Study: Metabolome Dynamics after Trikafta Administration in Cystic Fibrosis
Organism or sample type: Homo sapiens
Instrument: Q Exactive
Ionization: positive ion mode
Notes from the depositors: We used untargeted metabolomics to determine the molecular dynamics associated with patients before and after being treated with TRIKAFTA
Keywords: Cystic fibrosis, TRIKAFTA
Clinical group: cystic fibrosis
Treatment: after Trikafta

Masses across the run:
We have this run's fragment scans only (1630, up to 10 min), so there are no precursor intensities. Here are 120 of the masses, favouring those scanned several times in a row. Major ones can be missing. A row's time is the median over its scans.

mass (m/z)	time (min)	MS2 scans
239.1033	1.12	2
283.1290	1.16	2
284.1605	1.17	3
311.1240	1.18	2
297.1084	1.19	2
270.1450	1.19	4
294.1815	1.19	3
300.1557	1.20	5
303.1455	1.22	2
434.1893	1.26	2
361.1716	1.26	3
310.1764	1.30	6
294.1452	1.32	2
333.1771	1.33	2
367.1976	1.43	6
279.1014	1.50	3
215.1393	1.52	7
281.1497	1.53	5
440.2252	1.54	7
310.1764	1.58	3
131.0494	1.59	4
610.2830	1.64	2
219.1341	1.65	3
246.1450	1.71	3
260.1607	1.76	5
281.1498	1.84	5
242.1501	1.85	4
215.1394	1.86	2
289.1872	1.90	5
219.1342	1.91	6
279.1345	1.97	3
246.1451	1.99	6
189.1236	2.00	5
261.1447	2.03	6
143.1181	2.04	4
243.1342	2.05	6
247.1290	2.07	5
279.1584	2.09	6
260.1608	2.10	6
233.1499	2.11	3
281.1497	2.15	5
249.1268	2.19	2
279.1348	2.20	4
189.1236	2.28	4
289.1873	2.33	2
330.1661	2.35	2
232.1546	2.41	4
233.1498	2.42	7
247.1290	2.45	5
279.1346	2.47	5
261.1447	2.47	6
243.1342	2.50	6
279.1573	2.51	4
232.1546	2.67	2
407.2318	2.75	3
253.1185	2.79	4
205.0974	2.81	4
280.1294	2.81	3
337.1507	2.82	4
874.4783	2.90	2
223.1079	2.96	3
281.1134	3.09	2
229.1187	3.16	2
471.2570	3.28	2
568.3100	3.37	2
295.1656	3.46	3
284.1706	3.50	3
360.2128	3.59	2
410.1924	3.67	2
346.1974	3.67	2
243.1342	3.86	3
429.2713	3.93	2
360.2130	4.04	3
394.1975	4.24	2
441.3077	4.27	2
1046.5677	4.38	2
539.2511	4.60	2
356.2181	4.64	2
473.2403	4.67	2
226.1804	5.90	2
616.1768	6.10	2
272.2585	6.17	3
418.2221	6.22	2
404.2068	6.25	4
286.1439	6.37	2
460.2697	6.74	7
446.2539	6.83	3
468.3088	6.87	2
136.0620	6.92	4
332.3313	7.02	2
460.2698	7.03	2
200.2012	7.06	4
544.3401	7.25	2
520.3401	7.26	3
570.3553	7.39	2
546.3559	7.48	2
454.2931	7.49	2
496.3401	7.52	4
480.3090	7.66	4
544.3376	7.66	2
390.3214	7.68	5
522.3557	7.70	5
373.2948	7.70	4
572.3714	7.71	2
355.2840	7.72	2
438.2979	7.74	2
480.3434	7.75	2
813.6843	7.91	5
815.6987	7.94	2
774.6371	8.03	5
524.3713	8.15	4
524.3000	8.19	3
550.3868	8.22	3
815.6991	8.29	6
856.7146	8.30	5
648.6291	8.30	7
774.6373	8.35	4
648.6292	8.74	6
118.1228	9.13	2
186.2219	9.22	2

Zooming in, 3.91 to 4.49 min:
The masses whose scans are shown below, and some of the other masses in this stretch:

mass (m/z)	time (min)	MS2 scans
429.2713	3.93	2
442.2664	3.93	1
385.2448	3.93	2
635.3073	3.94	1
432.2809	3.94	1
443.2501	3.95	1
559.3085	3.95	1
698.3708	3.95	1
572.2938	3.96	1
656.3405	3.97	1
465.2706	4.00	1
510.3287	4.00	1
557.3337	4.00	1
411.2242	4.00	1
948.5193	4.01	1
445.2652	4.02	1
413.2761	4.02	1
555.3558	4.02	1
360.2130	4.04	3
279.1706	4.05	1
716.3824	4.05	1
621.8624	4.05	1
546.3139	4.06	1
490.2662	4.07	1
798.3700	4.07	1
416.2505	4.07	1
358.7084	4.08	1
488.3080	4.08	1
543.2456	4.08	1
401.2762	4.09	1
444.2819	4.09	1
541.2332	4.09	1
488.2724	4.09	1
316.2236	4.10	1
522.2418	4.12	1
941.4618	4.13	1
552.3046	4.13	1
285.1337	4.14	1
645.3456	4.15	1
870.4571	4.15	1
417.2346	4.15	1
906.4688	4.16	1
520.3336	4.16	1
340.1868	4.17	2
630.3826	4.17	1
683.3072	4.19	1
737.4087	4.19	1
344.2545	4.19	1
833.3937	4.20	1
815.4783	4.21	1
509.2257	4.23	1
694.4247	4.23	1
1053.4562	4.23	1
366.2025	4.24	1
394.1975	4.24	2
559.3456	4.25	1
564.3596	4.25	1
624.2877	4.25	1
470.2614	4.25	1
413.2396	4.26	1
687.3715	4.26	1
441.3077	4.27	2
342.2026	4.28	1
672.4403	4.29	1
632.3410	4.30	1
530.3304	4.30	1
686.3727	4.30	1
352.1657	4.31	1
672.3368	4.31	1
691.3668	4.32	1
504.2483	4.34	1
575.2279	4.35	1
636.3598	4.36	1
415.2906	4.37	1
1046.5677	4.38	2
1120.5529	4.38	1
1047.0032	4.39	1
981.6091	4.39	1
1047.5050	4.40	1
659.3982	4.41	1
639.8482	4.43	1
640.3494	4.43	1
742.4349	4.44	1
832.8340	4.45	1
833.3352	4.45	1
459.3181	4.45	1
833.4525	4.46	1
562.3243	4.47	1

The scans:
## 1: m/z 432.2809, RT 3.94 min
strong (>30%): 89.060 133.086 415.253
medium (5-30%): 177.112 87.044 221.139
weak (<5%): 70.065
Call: Likely Nonaethylene glycol, OCCOCCOCCOCCOCCOCCOCCOCCOCCO (C18H38O10, [M+NH4]+). Likely class: Organooxygen compounds.
Fragment ions: 87.044: C4H7O2+; 89.060: C4H9O2+; 133.086: C6H13O3+; 177.112: C8H17O4+; 221.139: C10H21O5+; 415.253: C18H39O10+ loss of NH3
Possible structures for C18H38O10 [M+NH4]+ (probability): Nonaethylene glycol, OCCOCCOCCOCCOCCOCCOCCOCCOCCO (88%); other (12%)

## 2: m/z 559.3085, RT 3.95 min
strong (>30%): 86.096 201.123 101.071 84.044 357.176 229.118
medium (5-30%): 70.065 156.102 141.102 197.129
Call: C24H43N6O9+; most likely C24H42N6O9 as [M+H]+. No structure assigned.
Fragment ions: 70.065: C4H8N+; 84.044: C4H6NO+; 86.096: C5H12N+; 101.071: C4H9N2O+; 141.102: C7H13N2O+; 156.102: C8H14NO2+; 197.129: C10H17N2O2+; 201.123: C9H17N2O3+; 229.118: C10H17N2O4+; 357.176: C15H25N4O6+
Possible structures for C24H42N6O9 [M+H]+ (probability): CC(C)CC(NC(=O)C(N)CC(=O)O)C(=O)NC(CCC(N)=O)C(=O)NC(CC(C)C)C(=O)NC(C)C(=O)O (in silico) (10%); other (90%)

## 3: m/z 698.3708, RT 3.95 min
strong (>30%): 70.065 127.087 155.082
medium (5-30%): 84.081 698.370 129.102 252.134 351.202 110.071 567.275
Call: C31H52N7O11+; most likely C31H51N7O11 as [M+H]+. No structure assigned. Likely class: Polypeptides.
Fragment ions: 70.065: C4H8N+; 84.081: C5H10N+; 110.071: C5H8N3+; 127.087: C6H11N2O+; 129.102: C6H13N2O+; 155.082: C7H11N2O2+; 252.134: C12H18N3O3+; 698.370: C31H52N7O11+ precursor
Possible structures for C31H51N7O11 [M+H]+ (probability): CCC(C)C(NC(=O)C(CCC(=O)O)NC(=O)C(CO)NC(=O)C(NC(=O)C1CCCN1C(=O)C1CCCN1C(=O)CN)C(C)C)C(=O)O (in silico) (7%); CC(C)CC(NC(=O)C(CCC(=O)O)NC(=O)C(CO)NC(=O)C(NC(=O)C1CCCN1C(=O)C1CCCN1C(=O)CN)C(C)C)C(=O)O (in silico) (6%); other (87%)

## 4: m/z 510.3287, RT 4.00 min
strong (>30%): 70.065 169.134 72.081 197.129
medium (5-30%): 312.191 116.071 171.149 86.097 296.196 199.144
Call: Likely CC(C)C(N)C(=O)NC(C(=O)N1CCCC1C(=O)NC(C(=O)N1CCCC1C(=O)O)C(C)C)C(C)C or a close isomer (C25H43N5O6, [M+H]+). Likely class: Polypeptides.
Fragment ions: 70.065: C4H8N+; 72.081: C4H10N+; 86.097: C5H12N+; 116.071: C5H10NO2+; 169.134: C9H17N2O+; 171.149: C9H19N2O+; 197.129: C10H17N2O2+; 199.144: C10H19N2O2+; 312.191: C15H26N3O4+

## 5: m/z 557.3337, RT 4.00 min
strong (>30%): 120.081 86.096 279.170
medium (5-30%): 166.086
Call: Best ion formula, uncertain: C30H45N4O6+. A better scan would help confirm this.
Fragment ions: 86.096: C5H12N+; 120.081: C8H10N+; 166.086: C9H12NO2+; 279.170: C15H23N2O3+

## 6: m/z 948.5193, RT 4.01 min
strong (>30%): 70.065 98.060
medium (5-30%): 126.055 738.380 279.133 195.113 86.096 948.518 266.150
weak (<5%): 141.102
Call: By mass alone: 126.055 C6H8NO2+, 98.060 C5H8NO+, 86.096 C5H12N+, 70.065 C4H8N+. Formula: undetermined. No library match.

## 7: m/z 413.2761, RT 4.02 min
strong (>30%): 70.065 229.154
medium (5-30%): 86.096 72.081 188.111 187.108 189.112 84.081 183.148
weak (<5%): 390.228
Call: Tentatively CCC(C)C(NC(=O)C(N)CC(C)C)C(=O)N1CCCC1C(=O)NC(C)C(=O)O or a related isomer (C20H36N4O5, [M+H]+). Likely class: Polypeptides.
Fragment ions: 70.065: C4H8N+; 72.081: C4H10N+; 84.081: C5H10N+; 86.096: C5H12N+; 183.148: C10H19N2O+; 187.108: C8H15N2O3+; 189.112: C9H17O4+; 229.154: C11H21N2O3+

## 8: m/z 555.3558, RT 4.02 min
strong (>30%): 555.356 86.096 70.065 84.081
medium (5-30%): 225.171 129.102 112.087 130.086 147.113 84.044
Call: By mass alone: 147.113 C6H15N2O2+, 130.086 C6H12NO2+, 129.102 C6H13N2O+, 112.087 C5H10N3+, 86.096 C5H12N+, 84.081 C5H10N+, 84.044 C4H6NO+, 70.065 C4H8N+. Formula: undetermined. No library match.

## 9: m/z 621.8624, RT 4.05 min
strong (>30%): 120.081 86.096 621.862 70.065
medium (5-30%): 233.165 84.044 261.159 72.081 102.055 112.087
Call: By mass alone: 120.081 C8H10N+, 112.087 C5H10N3+, 102.055 C4H8NO2+, 86.096 C5H12N+, 84.044 C4H6NO+, 72.081 C4H10N+, 70.065 C4H8N+. Formula: undetermined. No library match.

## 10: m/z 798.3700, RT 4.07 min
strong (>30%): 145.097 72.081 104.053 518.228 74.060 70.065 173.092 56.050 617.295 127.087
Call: By mass alone: 173.092 C7H13N2O3+, 145.097 C6H13N2O2+, 127.087 C6H11N2O+, 74.060 C3H8NO+, 72.081 C4H10N+, 70.065 C4H8N+, 56.050 C3H6N+. Formula: undetermined. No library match.

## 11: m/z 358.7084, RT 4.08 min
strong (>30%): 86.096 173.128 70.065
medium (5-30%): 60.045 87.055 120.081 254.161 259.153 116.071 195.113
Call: By mass alone: 120.081 C8H10N+, 116.071 C5H10NO2+, 87.055 C3H7N2O+, 86.096 C5H12N+, 70.065 C4H8N+, 60.045 C2H6NO+. Formula: undetermined. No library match.

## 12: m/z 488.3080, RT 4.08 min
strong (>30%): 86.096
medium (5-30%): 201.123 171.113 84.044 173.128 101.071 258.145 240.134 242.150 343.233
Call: C22H42N5O7+; most likely C22H41N5O7 as [M+H]+. No structure assigned. A better scan would help confirm this.
Fragment ions: 84.044: C4H6NO+; 86.096: C5H12N+; 101.071: C4H9N2O+; 171.113: C8H15N2O2+; 173.128: C8H17N2O2+; 201.123: C9H17N2O3+; 240.134: C11H18N3O3+; 242.150: C11H20N3O3+; 258.145: C11H20N3O4+

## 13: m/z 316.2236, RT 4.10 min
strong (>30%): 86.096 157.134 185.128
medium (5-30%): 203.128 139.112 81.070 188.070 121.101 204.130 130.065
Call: C15H30N3O4+; most likely C15H29N3O4 as [M+H]+. No structure assigned.
Fragment ions: 81.070: C6H9+; 86.096: C5H12N+; 121.101: C9H13+; 130.065: C9H8N+; 139.112: C9H15O+; 157.134: C8H17N2O+; 185.128: C9H17N2O2+; 203.128: C10H19O4+

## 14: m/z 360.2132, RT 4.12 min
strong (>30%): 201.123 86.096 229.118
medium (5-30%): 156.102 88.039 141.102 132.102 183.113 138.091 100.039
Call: C16H30N3O6+; most likely C16H29N3O6 as [M+H]+. No structure assigned. Likely class: Polypeptides.
Fragment ions: 86.096: C5H12N+; 88.039: C3H6NO2+; 100.039: C4H6NO2+; 132.102: C6H14NO2+; 138.091: C8H12NO+; 141.102: C7H13N2O+; 156.102: C8H14NO2+; 183.113: C9H15N2O2+; 201.123: C9H17N2O3+; 229.118: C10H17N2O4+
Possible structures for C16H29N3O6 [M+H]+ (probability): Asp-Ile-Ile, CCC(C)C(NC(=O)C(NC(=O)C(N)CC(=O)O)C(C)CC)C(=O)O (11%); Asp-Leu-Ile, CCC(C)C(NC(=O)C(CC(C)C)NC(=O)C(N)CC(=O)O)C(=O)O (8%); Asp-Leu-Leu, CC(C)CC(NC(=O)C(CC(C)C)NC(=O)C(N)CC(=O)O)C(=O)O (7%); Asp-Ile-Leu, CCC(C)C(NC(=O)C(N)CC(=O)O)C(=O)NC(CC(C)C)C(=O)O (7%); other (67%)

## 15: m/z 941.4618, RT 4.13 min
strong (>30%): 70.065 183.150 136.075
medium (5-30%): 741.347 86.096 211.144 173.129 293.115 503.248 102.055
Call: C45H65N8O14+; most likely C45H64N8O14 as [M+H]+. No structure assigned. Likely class: Carboxylic acids and derivatives.
Fragment ions: 70.065: C4H8N+; 86.096: C5H12N+; 102.055: C4H8NO2+; 136.075: C8H10NO+; 173.129: C8H17N2O2+; 183.150: C10H19N2O+; 211.144: C11H19N2O2+; 293.115: C15H13N6O+

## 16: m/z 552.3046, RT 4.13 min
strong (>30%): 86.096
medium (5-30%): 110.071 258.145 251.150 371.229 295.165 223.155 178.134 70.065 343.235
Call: By mass alone: 110.071 C5H8N3+, 86.096 C5H12N+, 70.065 C4H8N+. Formula: undetermined. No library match.

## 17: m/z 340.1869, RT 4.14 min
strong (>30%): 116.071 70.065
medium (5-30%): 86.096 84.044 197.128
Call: Tentatively CCC(C)C(NC(=O)C1CCC(=O)N1)C(=O)N1CCCC1C(=O)O or a related isomer (C16H25N3O5, [M+H]+).
Fragment ions: 70.065: C4H8N+; 84.044: C4H6NO+; 86.096: C5H12N+; 116.071: C5H10NO2+; 197.128: C10H17N2O2+

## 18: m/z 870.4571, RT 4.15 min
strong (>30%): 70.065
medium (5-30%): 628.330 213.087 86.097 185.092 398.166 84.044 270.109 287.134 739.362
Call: C38H64N9O14+; most likely C38H63N9O14 as [M+H]+. No structure assigned. Likely class: Polypeptides.
Fragment ions: 70.065: C4H8N+; 84.044: C4H6NO+; 86.097: C5H12N+; 185.092: C8H13N2O3+; 213.087: C9H13N2O4+; 270.109: C11H16N3O5+; 739.362: C32H51N8O12+

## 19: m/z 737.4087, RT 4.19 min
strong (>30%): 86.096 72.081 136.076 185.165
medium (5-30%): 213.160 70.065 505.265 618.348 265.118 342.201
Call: C35H57N6O11+; most likely C35H56N6O11 as [M+H]+. No structure assigned.
Fragment ions: 70.065: C4H8N+; 72.081: C4H10N+; 86.096: C5H12N+; 136.076: C8H10NO+; 185.165: C10H21N2O+; 213.160: C11H21N2O2+; 265.118: C13H17N2O4+; 342.201: C14H26N6O4+•; 618.348: C28H50N4O11+•

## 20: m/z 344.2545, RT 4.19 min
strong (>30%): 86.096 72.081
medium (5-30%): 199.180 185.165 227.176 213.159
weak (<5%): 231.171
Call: Tentatively Val-Leu-Ile, CCC(C)C(NC(=O)C(CC(C)C)NC(=O)C(N)C(C)C)C(=O)O or a related isomer (C17H33N3O4, [M+H]+). Likely class: Polypeptides.
Fragment ions: 72.081: C4H10N+; 86.096: C5H12N+; 185.165: C10H21N2O+; 199.180: C11H23N2O+; 213.159: C11H21N2O2+; 227.176: C12H23N2O2+

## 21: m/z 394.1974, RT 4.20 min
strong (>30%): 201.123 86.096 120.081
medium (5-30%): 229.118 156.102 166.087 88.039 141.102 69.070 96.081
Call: Tentatively Asp-Ile-Phe, CCC(C)C(NC(=O)C(N)CC(=O)O)C(=O)NC(Cc1ccccc1)C(=O)O or a related isomer (C19H27N3O6, [M+H]+). Likely class: Polypeptides.
Fragment ions: 69.070: C5H9+; 86.096: C5H12N+; 88.039: C3H6NO2+; 96.081: C6H10N+; 120.081: C8H10N+; 141.102: C7H13N2O+; 156.102: C8H14NO2+; 166.087: C9H12NO2+; 201.123: C9H17N2O3+; 229.118: C10H17N2O4+

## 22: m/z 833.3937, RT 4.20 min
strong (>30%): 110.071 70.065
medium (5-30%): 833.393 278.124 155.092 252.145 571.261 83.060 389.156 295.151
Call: C40H53N10O10+; most likely C40H52N10O10 as [M+H]+. No structure assigned.
Fragment ions: 70.065: C4H8N+; 83.060: C4H7N2+; 110.071: C5H8N3+; 155.092: C6H11N4O+; 278.124: C12H16N5O3+; 571.261: C26H35N8O7+; 833.393: C40H53N10O10+ precursor
Possible structures for C40H52N10O10 [M+H]+ (probability): NC(=O)NCCCC(NC(=O)C(N)Cc1cnc[nH]1)C(=O)NC(CCC(=O)O)C(=O)NC(Cc1ccccc1)C(=O)N1CCCC1C(=O)NC(Cc1ccccc1)C(=O)O (in silico) (20%); other (80%)

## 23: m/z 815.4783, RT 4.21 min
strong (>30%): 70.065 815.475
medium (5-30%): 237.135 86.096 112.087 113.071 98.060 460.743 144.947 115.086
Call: Best ion formula, uncertain: C39H63N10O9+. Another ion of the same compound would help confirm this.
Fragment ions: 70.065: C4H8N+; 86.096: C5H12N+; 98.060: C5H8NO+; 112.087: C5H10N3+; 113.071: C5H9N2O+; 115.086: C5H11N2O+; 237.135: C11H17N4O2+; 815.475: C39H63N10O9+ precursor

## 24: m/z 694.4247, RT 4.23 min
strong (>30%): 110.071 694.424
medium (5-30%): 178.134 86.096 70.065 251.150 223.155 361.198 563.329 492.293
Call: C32H56N9O8+; most likely C32H55N9O8 as [M+H]+. No structure assigned.
Fragment ions: 70.065: C4H8N+; 86.096: C5H12N+; 110.071: C5H8N3+; 178.134: C10H16N3+; 223.155: C11H19N4O+; 492.293: C23H38N7O5+; 563.329: C26H43N8O6+; 694.424: C32H56N9O8+ precursor

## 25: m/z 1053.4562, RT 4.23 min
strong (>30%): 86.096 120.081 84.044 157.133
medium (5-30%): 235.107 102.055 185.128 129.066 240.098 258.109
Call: Best ion formula, uncertain: C45H69N10O17S+.
Fragment ions: 84.044: C4H6NO+; 86.096: C5H12N+; 102.055: C4H8NO2+; 120.081: C8H10N+; 129.066: C5H9N2O2+; 157.133: C8H17N2O+; 185.128: C9H17N2O2+

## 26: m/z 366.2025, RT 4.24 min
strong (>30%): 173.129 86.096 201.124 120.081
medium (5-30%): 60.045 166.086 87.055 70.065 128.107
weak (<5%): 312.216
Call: Tentatively Ser-Leu-Phe, CC(C)CC(NC(=O)C(N)CO)C(=O)NC(Cc1ccccc1)C(=O)O or a related isomer (C18H27N3O5, [M+H]+). Likely class: Polypeptides.
Fragment ions: 60.045: C2H6NO+; 70.065: C4H8N+; 86.096: C5H12N+; 87.055: C3H7N2O+; 120.081: C8H10N+; 128.107: C7H14NO+; 166.086: C9H12NO2+; 173.129: C8H17N2O2+; 201.124: C9H17N2O3+
Possible structures for C18H27N3O5 [M+H]+ (probability): Ser-Leu-Phe, CC(C)CC(NC(=O)C(N)CO)C(=O)NC(Cc1ccccc1)C(=O)O (26%); Ser-Ile-Phe, CCC(C)C(NC(=O)C(N)CO)C(=O)NC(Cc1ccccc1)C(=O)O (7%); other (67%)

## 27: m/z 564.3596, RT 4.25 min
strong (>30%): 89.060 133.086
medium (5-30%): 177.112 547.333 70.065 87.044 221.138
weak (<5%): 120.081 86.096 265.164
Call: Ion formula C24H54NO13+; adduct and structure open. Likely class: Organooxygen compounds.
Fragment ions: 87.044: C4H7O2+; 89.060: C4H9O2+; 133.086: C6H13O3+; 177.112: C8H17O4+; 221.138: C10H21O5+; 547.333: C24H51O13+ loss of NH3

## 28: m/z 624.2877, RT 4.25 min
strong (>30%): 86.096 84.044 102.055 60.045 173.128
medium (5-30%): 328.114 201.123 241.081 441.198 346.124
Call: C28H42N5O11+; most likely C28H41N5O11 as [M+H]+. No structure assigned. Likely class: Polypeptides.
Fragment ions: 60.045: C2H6NO+; 84.044: C4H6NO+; 86.096: C5H12N+; 102.055: C4H8NO2+; 173.128: C8H17N2O2+; 201.123: C9H17N2O3+; 241.081: C10H13N2O5+; 328.114: C13H18N3O7+; 346.124: C13H20N3O8+; 441.198: C19H29N4O8+
Possible structures for C28H41N5O11 [M+H]+ (probability): CC(C)CC(NC(=O)C(CO)NC(=O)C(CCC(=O)O)NC(=O)C(N)CCC(=O)O)C(=O)NC(Cc1ccccc1)C(=O)O (in silico) (10%); other (90%)

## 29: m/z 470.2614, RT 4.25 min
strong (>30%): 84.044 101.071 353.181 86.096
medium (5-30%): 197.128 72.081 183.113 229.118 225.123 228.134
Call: C21H36N5O7+; most likely C21H35N5O7 as [M+H]+. No structure assigned. Likely class: Polypeptides.
Fragment ions: 72.081: C4H10N+; 84.044: C4H6NO+; 86.096: C5H12N+; 101.071: C4H9N2O+; 183.113: C9H15N2O2+; 197.128: C10H17N2O2+; 225.123: C11H17N2O3+; 228.134: C10H18N3O3+; 229.118: C10H17N2O4+; 353.181: C16H25N4O5+
Possible structures for C21H35N5O7 [M+H]+ (probability): CC(C)CC(NC(=O)C1CCC(=O)N1)C(=O)NC(CCC(N)=O)C(=O)NC(C(=O)O)C(C)C (in silico) (17%); other (83%)

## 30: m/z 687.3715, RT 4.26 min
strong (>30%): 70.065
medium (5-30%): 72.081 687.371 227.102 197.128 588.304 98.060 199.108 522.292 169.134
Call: C34H51N6O9+; most likely C34H50N6O9 as [M+H]+. No structure assigned. Likely class: Polypeptides.
Fragment ions: 70.065: C4H8N+; 72.081: C4H10N+; 98.060: C5H8NO+; 169.134: C9H17N2O+; 197.128: C10H17N2O2+; 199.108: C9H15N2O3+; 227.102: C10H15N2O4+; 522.292: C25H40N5O7+; 687.371: C34H51N6O9+ precursor
Possible structures for C34H50N6O9 [M+H]+ (probability): CC(C)C(N)C(=O)N1CCCC1C(=O)N1CCCC1C(=O)NC(CCC(=O)O)C(=O)NC(C(=O)NC(Cc1ccccc1)C(=O)O)C(C)C (in silico) (11%); other (89%)

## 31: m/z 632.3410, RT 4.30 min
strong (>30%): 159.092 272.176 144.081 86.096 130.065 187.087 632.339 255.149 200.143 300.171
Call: C30H46N7O8+; most likely C30H45N7O8 as [M+H]+. No structure assigned. Likely class: Polypeptides.
Fragment ions: 86.096: C5H12N+; 130.065: C9H8N+; 144.081: C10H10N+; 159.092: C10H11N2+; 187.087: C11H11N2O+; 200.143: C14H18N+; 255.149: C16H19N2O+; 272.176: C16H22N3O+; 300.171: C17H22N3O2+; 632.339: C30H46N7O8+ precursor

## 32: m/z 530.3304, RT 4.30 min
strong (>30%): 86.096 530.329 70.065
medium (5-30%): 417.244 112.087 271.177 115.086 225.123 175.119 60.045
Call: C23H44N7O7+; most likely C23H43N7O7 as [M+H]+. No structure assigned.
Fragment ions: 60.045: C2H6NO+; 70.065: C4H8N+; 86.096: C5H12N+; 112.087: C5H10N3+; 115.086: C5H11N2O+; 175.119: C6H15N4O2+; 225.123: C11H17N2O3+; 271.177: C12H23N4O3+; 530.329: C23H44N7O7+ precursor

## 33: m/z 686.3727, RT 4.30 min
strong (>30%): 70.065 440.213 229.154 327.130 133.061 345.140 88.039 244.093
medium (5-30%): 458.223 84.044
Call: C30H52N7O11+; most likely C30H51N7O11 as [M+H]+. No structure assigned.
Fragment ions: 70.065: C4H8N+; 84.044: C4H6NO+; 88.039: C3H6NO2+; 133.061: C4H9N2O3+; 229.154: C11H21N2O3+; 244.093: C9H14N3O5+; 327.130: C13H19N4O6+; 458.223: C19H32N5O8+

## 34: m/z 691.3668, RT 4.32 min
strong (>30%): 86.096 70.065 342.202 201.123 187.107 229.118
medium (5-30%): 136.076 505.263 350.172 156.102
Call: C33H51N6O10+; most likely C33H50N6O10 as [M+H]+. No structure assigned. Likely class: Polypeptides.
Fragment ions: 70.065: C4H8N+; 86.096: C5H12N+; 136.076: C8H10NO+; 156.102: C8H14NO2+; 187.107: C8H15N2O3+; 201.123: C9H17N2O3+; 229.118: C10H17N2O4+; 342.202: C16H28N3O5+; 350.172: C17H24N3O5+; 505.263: C22H39N3O10+•

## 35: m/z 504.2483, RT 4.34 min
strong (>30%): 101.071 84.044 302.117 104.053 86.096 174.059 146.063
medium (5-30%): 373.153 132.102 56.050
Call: C21H38N5O7S+; most likely C21H37N5O7S as [M+H]+. No structure assigned. Likely class: Carboxylic acids and derivatives.
Fragment ions: 56.050: C3H6N+; 84.044: C4H6NO+; 86.096: C5H12N+; 101.071: C4H9N2O+; 104.053: C4H10NS+; 132.102: C6H14NO2+; 146.063: C6H12NOS+; 174.059: C7H12NO2S+; 302.117: C12H20N3O4S+; 373.153: C15H25N4O5S+
Possible structures for C21H37N5O7S [M+H]+ (probability): CSCCC(NC(C)=O)C(=O)NC(CCC(N)=O)C(=O)NC(C)C(=O)NC(CC(C)C)C(=O)O (in silico) (7%); CCC(C)C(NC(=O)C(C)NC(=O)C(CCC(N)=O)NC(=O)C(CCSC)NC(C)=O)C(=O)O (in silico) (3%); other (90%)

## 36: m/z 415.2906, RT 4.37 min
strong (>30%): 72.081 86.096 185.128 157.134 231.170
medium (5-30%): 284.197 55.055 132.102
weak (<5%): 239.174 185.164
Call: C20H39N4O5+; most likely C20H38N4O5 as [M+H]+. No structure assigned. Likely class: Polypeptides.
Fragment ions: 55.055: C4H7+; 72.081: C4H10N+; 86.096: C5H12N+; 132.102: C6H14NO2+; 157.134: C8H17N2O+; 185.128: C9H17N2O2+; 185.164: C10H21N2O+; 231.170: C11H23N2O3+; 284.197: C14H26N3O3+
Possible structures for C20H38N4O5 [M+H]+ (probability): CCC(C)C(NC(=O)C(NC(=O)C(NC(=O)C(C)N)C(C)CC)C(C)C)C(=O)O (in silico) (7%); CCC(C)C(NC(=O)C(C)N)C(=O)NC(C(=O)NC(CC(C)C)C(=O)O)C(C)C (in silico) (3%); other (90%)

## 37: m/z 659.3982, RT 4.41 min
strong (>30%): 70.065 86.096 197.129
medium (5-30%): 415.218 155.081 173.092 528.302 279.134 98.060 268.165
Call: Best ion formula, uncertain: C30H55N6O10+. Another ion of the same compound would help confirm this.
Fragment ions: 70.065: C4H8N+; 86.096: C5H12N+; 98.060: C5H8NO+; 155.081: C7H11N2O2+; 173.092: C7H13N2O3+; 197.129: C10H17N2O2+; 279.134: C14H19N2O4+; 415.218: C18H31N4O7+; 528.302: C24H42N5O8+

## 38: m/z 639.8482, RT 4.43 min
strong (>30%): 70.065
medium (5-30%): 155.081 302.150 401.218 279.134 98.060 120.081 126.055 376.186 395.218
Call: By mass alone: 155.081 C7H11N2O2+, 126.055 C6H8NO2+, 120.081 C8H10N+, 98.060 C5H8NO+, 70.065 C4H8N+. Formula: undetermined. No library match.

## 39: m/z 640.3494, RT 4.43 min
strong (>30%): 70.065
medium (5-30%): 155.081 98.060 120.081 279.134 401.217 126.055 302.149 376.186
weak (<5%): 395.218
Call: Best ion formula, uncertain: C37H46N5O5+.
Fragment ions: 70.065: C4H8N+; 98.060: C5H8NO+; 120.081: C8H10N+; 126.055: C6H8NO2+; 155.081: C7H11N2O2+; 279.134: C14H19N2O4+; 302.149: C16H20N3O3+; 376.186: C19H26N3O5+; 401.217: C21H29N4O4+

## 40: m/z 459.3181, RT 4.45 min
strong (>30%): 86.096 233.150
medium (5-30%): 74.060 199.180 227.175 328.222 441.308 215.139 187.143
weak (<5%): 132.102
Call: C22H43N4O6+; most likely C22H42N4O6 as [M+H]+. No structure assigned. Likely class: Polypeptides.
Fragment ions: 74.060: C3H8NO+; 86.096: C5H12N+; 132.102: C6H14NO2+; 187.143: C9H19N2O2+; 199.180: C11H23N2O+; 215.139: C10H19N2O3+; 227.175: C12H23N2O2+; 233.150: C10H21N2O4+; 328.222: C16H30N3O4+; 441.308: C22H41N4O5+ loss of H2O

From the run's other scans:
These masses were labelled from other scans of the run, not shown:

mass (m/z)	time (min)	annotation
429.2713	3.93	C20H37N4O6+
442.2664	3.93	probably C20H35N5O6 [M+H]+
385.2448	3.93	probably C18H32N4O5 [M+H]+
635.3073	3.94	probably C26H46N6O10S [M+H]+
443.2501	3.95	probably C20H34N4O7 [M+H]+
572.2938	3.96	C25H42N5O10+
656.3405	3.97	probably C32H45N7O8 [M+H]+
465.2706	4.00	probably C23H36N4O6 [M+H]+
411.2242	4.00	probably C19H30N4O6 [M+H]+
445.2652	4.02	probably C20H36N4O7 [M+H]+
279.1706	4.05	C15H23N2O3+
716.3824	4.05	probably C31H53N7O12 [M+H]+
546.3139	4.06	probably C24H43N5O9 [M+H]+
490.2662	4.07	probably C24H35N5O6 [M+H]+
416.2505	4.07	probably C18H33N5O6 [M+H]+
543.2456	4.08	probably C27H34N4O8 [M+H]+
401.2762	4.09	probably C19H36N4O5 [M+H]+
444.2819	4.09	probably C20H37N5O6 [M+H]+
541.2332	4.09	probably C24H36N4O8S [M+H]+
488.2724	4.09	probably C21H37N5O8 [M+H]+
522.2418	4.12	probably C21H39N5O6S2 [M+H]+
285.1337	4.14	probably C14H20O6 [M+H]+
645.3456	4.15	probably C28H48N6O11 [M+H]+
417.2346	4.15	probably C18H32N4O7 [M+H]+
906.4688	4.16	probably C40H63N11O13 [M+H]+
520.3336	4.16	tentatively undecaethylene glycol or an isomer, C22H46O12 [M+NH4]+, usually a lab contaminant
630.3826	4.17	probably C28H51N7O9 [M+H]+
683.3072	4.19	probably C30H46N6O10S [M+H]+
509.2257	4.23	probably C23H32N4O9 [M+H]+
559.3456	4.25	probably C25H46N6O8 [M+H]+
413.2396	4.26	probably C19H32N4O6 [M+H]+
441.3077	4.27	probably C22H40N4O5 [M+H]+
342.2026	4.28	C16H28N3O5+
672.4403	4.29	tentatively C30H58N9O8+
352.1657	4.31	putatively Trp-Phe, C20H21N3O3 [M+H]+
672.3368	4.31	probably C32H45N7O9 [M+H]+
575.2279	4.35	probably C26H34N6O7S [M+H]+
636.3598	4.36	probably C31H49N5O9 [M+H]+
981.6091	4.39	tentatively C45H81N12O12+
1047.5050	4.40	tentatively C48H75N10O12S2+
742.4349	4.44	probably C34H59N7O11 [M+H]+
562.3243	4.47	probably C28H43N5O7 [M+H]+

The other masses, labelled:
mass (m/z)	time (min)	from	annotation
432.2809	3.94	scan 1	likely Nonaethylene glycol, C18H38O10 [M+NH4]+, usually a lab contaminant
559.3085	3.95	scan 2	probably C24H42N6O9 [M+H]+
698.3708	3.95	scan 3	probably C31H51N7O11 [M+H]+
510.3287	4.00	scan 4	likely CC(C)C(N)C(=O)NC(C(=O)N1CCCC1C(=O)NC(C(=O)N1CCCC1C(=O)O)C(C)C)C(C)C or an isomer, C25H43N5O6 [M+H]+
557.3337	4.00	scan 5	tentatively C30H45N4O6+
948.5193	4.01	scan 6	unknown
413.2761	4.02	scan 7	tentatively CCC(C)C(NC(=O)C(N)CC(C)C)C(=O)N1CCCC1C(=O)NC(C)C(=O)O or an isomer, C20H36N4O5 [M+H]+
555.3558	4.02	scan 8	unknown
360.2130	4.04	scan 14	probably C16H29N3O6 [M+H]+
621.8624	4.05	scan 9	unknown
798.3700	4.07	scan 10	unknown
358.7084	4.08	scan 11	unknown
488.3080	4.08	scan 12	probably C22H41N5O7 [M+H]+
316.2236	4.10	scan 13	probably C15H29N3O4 [M+H]+
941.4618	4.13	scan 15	probably C45H64N8O14 [M+H]+
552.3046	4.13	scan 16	unknown
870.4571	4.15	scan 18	probably C38H63N9O14 [M+H]+
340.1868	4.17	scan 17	tentatively CCC(C)C(NC(=O)C1CCC(=O)N1)C(=O)N1CCCC1C(=O)O or an isomer, C16H25N3O5 [M+H]+
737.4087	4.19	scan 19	probably C35H56N6O11 [M+H]+
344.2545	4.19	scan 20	tentatively Val-Leu-Ile or an isomer, C17H33N3O4 [M+H]+
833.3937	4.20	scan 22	probably C40H52N10O10 [M+H]+
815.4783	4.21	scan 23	tentatively C39H63N10O9+
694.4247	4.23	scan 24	probably C32H55N9O8 [M+H]+
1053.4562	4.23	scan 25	tentatively C45H69N10O17S+
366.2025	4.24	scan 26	tentatively Ser-Leu-Phe or an isomer, C18H27N3O5 [M+H]+
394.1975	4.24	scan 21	tentatively Asp-Ile-Phe or an isomer, C19H27N3O6 [M+H]+
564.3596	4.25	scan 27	C24H54NO13+
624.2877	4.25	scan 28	probably C28H41N5O11 [M+H]+
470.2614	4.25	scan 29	probably C21H35N5O7 [M+H]+
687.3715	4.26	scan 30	probably C34H50N6O9 [M+H]+
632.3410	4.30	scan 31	probably C30H45N7O8 [M+H]+
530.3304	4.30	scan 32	probably C23H43N7O7 [M+H]+
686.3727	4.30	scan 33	probably C30H51N7O11 [M+H]+
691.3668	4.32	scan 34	probably C33H50N6O10 [M+H]+
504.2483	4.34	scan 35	probably C21H37N5O7S [M+H]+
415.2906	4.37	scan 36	probably C20H38N4O5 [M+H]+
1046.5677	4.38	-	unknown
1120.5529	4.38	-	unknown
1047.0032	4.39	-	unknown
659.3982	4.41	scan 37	tentatively C30H55N6O10+
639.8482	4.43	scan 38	unknown
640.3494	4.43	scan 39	tentatively C37H46N5O5+
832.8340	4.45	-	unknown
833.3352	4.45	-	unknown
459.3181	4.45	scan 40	probably C22H42N4O6 [M+H]+
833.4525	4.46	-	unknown